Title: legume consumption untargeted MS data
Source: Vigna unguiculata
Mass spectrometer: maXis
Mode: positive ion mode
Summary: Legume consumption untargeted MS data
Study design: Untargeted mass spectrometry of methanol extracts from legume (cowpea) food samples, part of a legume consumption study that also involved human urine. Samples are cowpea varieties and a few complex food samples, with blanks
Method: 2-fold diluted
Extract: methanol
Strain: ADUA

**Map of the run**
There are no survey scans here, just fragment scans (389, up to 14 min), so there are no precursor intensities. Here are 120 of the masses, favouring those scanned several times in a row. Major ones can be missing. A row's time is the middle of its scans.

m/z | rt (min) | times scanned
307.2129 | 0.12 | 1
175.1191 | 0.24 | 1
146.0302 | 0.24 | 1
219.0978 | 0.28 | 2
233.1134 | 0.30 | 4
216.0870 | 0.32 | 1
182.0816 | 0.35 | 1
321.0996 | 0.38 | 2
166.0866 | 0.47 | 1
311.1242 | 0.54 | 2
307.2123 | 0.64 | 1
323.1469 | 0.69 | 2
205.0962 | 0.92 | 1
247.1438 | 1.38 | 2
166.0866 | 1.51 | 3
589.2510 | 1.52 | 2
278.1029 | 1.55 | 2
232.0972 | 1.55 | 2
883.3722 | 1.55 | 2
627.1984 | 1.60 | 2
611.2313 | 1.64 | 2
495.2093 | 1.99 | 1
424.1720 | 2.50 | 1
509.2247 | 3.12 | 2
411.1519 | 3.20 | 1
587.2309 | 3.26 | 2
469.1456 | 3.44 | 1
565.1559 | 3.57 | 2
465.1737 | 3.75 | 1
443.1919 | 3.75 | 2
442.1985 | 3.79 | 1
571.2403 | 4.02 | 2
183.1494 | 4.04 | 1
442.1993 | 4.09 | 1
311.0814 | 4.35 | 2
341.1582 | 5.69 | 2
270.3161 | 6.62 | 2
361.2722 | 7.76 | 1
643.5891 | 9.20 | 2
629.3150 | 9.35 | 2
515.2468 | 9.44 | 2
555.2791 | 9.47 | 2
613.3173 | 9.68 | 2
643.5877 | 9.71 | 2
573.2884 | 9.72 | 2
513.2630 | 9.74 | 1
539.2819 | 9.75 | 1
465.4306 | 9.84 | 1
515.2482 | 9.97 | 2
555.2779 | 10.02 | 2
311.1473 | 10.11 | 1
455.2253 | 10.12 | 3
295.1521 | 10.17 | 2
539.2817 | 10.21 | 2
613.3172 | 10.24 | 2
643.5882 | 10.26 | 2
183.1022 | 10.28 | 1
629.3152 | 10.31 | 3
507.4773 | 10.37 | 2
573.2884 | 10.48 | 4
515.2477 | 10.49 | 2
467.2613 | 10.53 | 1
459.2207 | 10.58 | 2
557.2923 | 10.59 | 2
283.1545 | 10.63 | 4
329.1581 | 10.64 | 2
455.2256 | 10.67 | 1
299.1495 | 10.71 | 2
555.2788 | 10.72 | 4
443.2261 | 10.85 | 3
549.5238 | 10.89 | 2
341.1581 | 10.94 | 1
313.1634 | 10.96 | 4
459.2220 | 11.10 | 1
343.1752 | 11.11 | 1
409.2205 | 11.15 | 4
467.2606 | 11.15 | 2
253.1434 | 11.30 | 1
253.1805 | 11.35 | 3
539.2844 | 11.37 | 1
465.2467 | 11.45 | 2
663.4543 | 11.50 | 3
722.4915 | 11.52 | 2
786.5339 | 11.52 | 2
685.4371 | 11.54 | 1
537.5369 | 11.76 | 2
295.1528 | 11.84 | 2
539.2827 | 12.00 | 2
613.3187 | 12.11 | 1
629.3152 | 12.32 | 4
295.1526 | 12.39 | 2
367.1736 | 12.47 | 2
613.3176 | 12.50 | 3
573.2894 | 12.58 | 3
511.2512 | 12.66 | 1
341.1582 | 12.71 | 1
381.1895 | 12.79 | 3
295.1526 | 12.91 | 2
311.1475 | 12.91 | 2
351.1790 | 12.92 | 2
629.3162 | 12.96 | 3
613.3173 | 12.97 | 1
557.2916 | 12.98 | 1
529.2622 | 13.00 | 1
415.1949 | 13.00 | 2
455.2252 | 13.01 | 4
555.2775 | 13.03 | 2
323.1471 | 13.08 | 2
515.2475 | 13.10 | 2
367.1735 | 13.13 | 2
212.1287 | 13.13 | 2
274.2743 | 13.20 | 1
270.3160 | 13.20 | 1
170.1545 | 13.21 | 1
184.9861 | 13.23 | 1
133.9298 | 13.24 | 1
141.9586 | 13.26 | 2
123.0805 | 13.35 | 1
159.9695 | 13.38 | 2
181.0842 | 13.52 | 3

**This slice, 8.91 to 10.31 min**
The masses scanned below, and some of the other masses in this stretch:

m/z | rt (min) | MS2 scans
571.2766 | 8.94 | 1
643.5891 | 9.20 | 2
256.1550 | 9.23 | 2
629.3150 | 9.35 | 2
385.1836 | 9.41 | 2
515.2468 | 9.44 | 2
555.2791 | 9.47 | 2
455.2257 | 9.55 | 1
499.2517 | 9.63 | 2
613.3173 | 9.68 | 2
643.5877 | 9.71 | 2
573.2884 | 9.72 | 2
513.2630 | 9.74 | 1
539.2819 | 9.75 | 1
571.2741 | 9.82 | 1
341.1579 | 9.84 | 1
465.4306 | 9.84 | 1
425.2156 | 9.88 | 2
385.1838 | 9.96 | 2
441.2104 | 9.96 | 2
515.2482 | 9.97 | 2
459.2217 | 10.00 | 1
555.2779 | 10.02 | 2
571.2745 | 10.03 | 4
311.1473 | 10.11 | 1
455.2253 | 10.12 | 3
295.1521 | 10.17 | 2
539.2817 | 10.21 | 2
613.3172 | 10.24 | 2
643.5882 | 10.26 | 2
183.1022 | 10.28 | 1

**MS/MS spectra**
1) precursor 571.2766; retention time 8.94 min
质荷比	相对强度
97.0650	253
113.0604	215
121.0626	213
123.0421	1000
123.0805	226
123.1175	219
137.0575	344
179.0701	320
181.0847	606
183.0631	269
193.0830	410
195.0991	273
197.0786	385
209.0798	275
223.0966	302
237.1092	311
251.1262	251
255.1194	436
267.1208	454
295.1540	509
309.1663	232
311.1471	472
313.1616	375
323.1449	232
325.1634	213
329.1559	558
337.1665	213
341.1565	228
Small ions: 123.1175 C9H15+.

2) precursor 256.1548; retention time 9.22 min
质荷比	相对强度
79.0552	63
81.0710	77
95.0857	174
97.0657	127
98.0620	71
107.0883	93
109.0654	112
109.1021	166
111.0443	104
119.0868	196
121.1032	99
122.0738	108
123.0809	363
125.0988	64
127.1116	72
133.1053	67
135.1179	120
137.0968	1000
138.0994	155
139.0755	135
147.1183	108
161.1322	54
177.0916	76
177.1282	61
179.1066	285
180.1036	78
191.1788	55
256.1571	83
The ion is C13H22NO4+.

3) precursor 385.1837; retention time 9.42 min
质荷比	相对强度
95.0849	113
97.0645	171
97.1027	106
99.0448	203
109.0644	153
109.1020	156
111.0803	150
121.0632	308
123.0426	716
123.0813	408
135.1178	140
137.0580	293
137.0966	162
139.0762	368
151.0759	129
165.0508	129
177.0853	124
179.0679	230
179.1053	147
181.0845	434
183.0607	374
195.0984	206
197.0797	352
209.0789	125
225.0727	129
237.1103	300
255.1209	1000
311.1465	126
Small ions: 135.1178 C10H15+, 109.1020 C8H13+, 97.1027 C7H13+.

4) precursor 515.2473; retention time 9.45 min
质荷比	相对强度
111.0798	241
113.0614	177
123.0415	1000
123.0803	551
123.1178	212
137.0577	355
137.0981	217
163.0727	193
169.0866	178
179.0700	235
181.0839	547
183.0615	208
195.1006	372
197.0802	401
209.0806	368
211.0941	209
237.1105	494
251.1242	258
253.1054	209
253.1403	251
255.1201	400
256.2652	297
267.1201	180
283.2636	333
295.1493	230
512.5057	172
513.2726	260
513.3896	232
Tentative composition C21H35N6O9+. This spectrum alone may not be enough to confirm it.

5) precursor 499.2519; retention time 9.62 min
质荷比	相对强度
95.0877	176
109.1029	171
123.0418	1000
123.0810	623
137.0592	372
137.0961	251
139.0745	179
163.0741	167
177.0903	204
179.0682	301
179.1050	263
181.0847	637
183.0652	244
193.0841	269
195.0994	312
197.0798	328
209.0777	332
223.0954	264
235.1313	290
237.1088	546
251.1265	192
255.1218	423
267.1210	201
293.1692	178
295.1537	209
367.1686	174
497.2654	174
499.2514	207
Assigned ions: 267.1210 C12H20NaO5+, 223.0954 C10H16NaO4+. Tentative composition C23H40NaO10+.

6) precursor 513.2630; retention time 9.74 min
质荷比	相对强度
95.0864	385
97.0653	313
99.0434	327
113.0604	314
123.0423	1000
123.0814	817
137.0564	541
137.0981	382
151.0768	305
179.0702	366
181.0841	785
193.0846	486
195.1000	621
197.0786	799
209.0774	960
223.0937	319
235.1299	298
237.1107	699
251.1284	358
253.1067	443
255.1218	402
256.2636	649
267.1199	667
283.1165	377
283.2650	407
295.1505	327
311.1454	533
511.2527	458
Small ions: 95.0864 C7H11+.

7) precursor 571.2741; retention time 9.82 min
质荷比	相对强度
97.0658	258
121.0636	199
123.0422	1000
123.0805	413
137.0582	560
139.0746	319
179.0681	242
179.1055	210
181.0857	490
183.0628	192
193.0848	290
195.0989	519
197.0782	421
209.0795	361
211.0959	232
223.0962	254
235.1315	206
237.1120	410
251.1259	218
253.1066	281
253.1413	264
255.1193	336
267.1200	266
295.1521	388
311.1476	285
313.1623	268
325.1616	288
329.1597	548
Candidate ion formulas, none certain: C26H44NaO12+, score 0.14.

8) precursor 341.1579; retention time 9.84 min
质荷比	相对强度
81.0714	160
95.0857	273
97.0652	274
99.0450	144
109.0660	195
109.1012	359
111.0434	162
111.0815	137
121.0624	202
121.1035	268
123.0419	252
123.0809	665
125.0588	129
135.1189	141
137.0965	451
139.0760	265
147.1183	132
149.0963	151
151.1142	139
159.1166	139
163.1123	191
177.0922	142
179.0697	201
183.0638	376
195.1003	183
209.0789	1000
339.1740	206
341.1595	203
Tentative composition C15H26NaO7+. This spectrum alone may not be enough to confirm it.

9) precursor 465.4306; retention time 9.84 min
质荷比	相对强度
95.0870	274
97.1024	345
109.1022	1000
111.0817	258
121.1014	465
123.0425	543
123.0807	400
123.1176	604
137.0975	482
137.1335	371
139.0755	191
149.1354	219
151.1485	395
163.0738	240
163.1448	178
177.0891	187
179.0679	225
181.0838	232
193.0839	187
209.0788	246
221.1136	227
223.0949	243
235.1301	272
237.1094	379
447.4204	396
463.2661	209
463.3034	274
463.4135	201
Fragments: 447.4204 C30H55O2+, 123.1176 C9H15+, 109.1022 C8H13+. Tentative composition C30H57O3+.

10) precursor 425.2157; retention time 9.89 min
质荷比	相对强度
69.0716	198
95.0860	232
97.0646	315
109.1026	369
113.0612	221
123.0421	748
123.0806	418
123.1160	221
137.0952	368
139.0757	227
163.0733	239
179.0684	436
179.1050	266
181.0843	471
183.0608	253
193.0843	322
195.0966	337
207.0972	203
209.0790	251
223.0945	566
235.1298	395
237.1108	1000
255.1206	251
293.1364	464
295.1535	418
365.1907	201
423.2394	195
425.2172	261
Fragment formulas: 293.1364 C14H22NaO5+, 223.0945 C10H16NaO4+, 109.1026 C8H13+. Ion C20H34NaO8+, likely [M+Na]+ of C20H34O8; structure open.

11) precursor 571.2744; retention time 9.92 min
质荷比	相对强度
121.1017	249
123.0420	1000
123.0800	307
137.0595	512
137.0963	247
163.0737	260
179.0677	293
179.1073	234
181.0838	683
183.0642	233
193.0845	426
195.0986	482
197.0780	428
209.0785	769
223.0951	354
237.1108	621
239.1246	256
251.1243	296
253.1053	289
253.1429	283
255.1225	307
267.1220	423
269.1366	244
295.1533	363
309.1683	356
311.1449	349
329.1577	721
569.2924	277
Candidate ion formulas, none certain: C26H44NaO12+, score 0.09.

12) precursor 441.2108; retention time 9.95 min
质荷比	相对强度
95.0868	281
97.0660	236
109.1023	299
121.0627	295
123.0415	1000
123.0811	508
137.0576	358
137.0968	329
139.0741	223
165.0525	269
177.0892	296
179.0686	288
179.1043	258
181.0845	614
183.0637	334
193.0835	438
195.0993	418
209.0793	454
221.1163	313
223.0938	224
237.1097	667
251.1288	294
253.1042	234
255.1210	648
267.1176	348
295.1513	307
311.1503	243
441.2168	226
Small ions: 109.1023 C8H13+, 95.0868 C7H11+.

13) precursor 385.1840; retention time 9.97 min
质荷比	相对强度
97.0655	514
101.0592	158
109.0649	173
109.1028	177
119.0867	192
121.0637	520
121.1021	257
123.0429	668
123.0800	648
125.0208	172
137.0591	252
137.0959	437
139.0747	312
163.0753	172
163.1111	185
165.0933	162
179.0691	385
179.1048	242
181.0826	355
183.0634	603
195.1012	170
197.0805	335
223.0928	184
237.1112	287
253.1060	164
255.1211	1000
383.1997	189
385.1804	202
Small ions: 119.0867 C9H11+, 109.1028 C8H13+.

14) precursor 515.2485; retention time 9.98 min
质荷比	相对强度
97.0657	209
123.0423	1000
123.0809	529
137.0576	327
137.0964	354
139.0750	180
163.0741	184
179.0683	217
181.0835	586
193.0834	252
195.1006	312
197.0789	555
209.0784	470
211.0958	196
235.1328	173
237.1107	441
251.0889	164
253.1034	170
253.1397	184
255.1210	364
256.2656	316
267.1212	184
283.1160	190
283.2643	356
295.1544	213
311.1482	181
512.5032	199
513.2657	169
Tentative composition C21H35N6O9+. This spectrum alone may not be enough to confirm it.

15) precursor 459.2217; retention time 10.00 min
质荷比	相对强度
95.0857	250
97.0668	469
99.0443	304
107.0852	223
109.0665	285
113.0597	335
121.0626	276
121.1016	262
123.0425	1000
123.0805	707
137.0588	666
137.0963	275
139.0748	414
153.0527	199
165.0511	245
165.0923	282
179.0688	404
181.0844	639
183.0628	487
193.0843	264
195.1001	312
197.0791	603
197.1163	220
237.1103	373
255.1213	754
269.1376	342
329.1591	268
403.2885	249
Candidate ion formulas, none certain: C20H36NaO10+, score 0.15. Small ions: 109.0665 C7H9O+, 97.0668 C6H9O+.

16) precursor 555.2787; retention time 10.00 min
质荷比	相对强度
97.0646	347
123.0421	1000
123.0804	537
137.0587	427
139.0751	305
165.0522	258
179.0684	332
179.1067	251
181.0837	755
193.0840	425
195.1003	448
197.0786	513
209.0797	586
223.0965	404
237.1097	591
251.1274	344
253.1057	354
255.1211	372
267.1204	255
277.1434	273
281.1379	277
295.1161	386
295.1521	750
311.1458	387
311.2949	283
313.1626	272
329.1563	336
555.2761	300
Candidate ion formulas, none certain: C26H44NaO11+, score 0.14.

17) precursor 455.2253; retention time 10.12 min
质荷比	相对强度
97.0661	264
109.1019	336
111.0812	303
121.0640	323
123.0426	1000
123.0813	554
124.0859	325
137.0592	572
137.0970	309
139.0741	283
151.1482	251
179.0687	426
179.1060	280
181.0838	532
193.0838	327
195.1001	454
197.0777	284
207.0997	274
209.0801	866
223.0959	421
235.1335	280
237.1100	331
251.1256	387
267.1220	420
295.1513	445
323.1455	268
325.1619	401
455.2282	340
Candidate ion formulas, none certain: C21H36NaO9+, score 0.13. Small ions: 109.1019 C8H13+.

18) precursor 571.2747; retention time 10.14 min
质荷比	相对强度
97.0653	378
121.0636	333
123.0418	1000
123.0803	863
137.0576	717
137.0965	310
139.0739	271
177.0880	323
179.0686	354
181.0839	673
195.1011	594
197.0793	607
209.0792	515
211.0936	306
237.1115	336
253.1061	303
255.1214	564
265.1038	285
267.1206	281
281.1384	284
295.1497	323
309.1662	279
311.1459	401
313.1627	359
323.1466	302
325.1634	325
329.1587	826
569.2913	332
Unassigned.

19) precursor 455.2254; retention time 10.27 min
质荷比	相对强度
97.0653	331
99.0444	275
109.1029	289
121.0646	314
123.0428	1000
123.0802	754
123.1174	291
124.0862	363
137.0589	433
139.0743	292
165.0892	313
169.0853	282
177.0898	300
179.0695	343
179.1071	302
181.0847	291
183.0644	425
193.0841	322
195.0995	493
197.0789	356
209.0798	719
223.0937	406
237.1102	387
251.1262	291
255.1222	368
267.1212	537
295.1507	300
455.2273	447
Small ions: 123.1174 C9H15+, 109.1029 C8H13+.

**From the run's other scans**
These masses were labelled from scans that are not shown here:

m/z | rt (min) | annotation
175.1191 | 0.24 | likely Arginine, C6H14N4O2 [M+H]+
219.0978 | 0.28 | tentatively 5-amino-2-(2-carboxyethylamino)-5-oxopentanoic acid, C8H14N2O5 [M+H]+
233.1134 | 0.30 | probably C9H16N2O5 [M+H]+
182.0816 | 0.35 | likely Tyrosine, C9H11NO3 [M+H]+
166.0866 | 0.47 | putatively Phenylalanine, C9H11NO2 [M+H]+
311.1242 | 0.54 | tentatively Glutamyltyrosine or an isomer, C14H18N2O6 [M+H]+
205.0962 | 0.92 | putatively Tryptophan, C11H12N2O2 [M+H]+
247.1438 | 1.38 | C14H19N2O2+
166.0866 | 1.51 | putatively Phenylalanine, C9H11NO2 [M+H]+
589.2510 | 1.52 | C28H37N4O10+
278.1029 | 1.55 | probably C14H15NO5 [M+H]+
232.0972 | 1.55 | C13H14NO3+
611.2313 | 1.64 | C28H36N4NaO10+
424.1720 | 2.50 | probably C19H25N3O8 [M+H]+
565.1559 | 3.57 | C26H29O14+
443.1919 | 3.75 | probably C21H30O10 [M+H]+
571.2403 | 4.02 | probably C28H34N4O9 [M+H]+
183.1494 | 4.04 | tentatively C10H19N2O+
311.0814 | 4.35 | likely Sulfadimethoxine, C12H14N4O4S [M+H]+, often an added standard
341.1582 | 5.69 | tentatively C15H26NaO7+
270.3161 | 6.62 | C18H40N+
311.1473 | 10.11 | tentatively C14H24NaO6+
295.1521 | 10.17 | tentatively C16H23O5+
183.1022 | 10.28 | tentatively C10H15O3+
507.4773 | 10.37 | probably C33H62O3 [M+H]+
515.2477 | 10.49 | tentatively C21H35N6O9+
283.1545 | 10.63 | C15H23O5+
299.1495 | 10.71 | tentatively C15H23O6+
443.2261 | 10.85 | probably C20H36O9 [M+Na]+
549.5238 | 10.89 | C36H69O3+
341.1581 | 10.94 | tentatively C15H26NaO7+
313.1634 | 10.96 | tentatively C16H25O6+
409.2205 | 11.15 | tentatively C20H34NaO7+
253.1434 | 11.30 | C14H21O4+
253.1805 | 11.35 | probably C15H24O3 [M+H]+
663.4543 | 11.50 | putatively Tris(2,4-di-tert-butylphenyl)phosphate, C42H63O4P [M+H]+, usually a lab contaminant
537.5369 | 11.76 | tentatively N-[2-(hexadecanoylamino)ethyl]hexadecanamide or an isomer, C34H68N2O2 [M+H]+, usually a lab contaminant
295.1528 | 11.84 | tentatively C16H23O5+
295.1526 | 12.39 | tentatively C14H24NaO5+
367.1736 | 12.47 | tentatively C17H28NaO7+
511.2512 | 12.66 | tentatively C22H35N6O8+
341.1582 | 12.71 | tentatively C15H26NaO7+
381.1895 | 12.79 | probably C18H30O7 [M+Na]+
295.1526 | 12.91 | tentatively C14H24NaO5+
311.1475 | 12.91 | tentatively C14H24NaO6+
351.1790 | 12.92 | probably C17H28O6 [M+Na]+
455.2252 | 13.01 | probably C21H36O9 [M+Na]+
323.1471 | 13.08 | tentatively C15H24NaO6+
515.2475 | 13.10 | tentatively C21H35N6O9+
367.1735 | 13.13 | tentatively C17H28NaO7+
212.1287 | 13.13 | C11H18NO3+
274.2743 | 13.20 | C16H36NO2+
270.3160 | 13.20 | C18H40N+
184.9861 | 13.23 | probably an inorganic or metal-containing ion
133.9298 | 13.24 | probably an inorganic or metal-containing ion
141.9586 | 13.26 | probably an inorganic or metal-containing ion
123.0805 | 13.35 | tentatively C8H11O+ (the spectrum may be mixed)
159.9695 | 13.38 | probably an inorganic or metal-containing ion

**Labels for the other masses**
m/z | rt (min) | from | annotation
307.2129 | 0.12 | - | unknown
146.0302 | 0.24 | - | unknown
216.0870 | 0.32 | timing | probably [M+H-NH3]+ of the molecule that gives 233.1134 (C9H16N2O5)
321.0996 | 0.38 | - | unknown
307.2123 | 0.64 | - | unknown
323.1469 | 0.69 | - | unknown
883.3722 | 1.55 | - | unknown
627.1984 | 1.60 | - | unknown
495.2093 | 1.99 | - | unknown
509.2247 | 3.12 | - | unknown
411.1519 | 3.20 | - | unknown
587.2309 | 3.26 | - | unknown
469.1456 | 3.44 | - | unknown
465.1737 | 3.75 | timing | probably [M+Na]+ of the molecule that gives 443.1919 (C21H30O10)
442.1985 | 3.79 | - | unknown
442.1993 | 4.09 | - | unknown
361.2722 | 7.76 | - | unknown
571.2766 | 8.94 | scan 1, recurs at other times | unknown (perhaps background, or a peak's tail)
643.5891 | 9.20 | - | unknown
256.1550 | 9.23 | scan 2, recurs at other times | C13H22NO4+ (perhaps background, or a peak's tail)
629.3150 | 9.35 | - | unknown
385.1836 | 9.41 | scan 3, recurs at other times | unknown (perhaps background, or a peak's tail)
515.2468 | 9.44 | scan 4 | tentatively C21H35N6O9+
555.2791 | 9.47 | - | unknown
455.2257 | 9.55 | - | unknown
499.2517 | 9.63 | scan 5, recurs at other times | tentatively C23H40NaO10+ (perhaps background, or a peak's tail)
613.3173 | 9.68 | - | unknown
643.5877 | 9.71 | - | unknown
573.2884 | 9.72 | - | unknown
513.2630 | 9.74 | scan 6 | unknown
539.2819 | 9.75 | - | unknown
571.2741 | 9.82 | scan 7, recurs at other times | unknown (perhaps background, or a peak's tail)
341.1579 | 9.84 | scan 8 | tentatively C15H26NaO7+
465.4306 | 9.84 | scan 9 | tentatively C30H57O3+
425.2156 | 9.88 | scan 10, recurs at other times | probably C20H34O8 [M+Na]+ (perhaps background, or a peak's tail)
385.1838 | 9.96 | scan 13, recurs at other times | unknown (perhaps background, or a peak's tail)
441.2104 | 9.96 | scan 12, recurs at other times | unknown (perhaps background, or a peak's tail)
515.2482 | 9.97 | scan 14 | tentatively C21H35N6O9+
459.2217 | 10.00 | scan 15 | unknown
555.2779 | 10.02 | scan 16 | unknown
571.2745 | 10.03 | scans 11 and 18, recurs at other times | unknown (perhaps background, or a peak's tail)
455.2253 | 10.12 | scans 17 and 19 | unknown
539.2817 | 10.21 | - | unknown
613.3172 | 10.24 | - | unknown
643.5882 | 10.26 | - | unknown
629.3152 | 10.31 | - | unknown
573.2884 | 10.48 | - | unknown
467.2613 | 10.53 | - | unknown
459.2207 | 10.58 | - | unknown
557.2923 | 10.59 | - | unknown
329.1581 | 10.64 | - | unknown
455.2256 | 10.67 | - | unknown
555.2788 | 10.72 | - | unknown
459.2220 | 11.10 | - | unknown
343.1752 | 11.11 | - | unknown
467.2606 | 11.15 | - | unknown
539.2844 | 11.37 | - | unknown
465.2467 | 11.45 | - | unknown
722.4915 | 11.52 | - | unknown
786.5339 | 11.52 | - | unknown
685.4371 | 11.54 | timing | probably [M+Na]+ of the molecule that gives 663.4543 (putatively Tris(2,4-di-tert-butylphenyl)phosphate), usually a lab contaminant
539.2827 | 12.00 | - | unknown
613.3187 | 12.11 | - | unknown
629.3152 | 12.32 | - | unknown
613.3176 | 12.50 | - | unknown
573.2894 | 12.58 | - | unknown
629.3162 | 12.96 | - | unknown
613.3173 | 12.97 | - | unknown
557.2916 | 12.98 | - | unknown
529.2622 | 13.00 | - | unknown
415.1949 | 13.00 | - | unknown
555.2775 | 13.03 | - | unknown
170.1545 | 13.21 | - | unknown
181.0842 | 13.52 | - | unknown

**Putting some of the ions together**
- At 0.30 min, 2 masses probably come from one molecule, C9H16N2O5: 233.1134 [M+H]+ and 216.0870 [M+H-NH3]+.
- At 3.75 min, 2 masses probably come from one molecule, C21H30O10: 443.1919 [M+H]+ and 465.1737 [M+Na]+.
- At 11.50 min, 2 masses probably come from one molecule, putatively Tris(2,4-di-tert-butylphenyl)phosphate (C42H63O4P), usually a lab contaminant: 663.4543 [M+H]+ and 685.4371 [M+Na]+.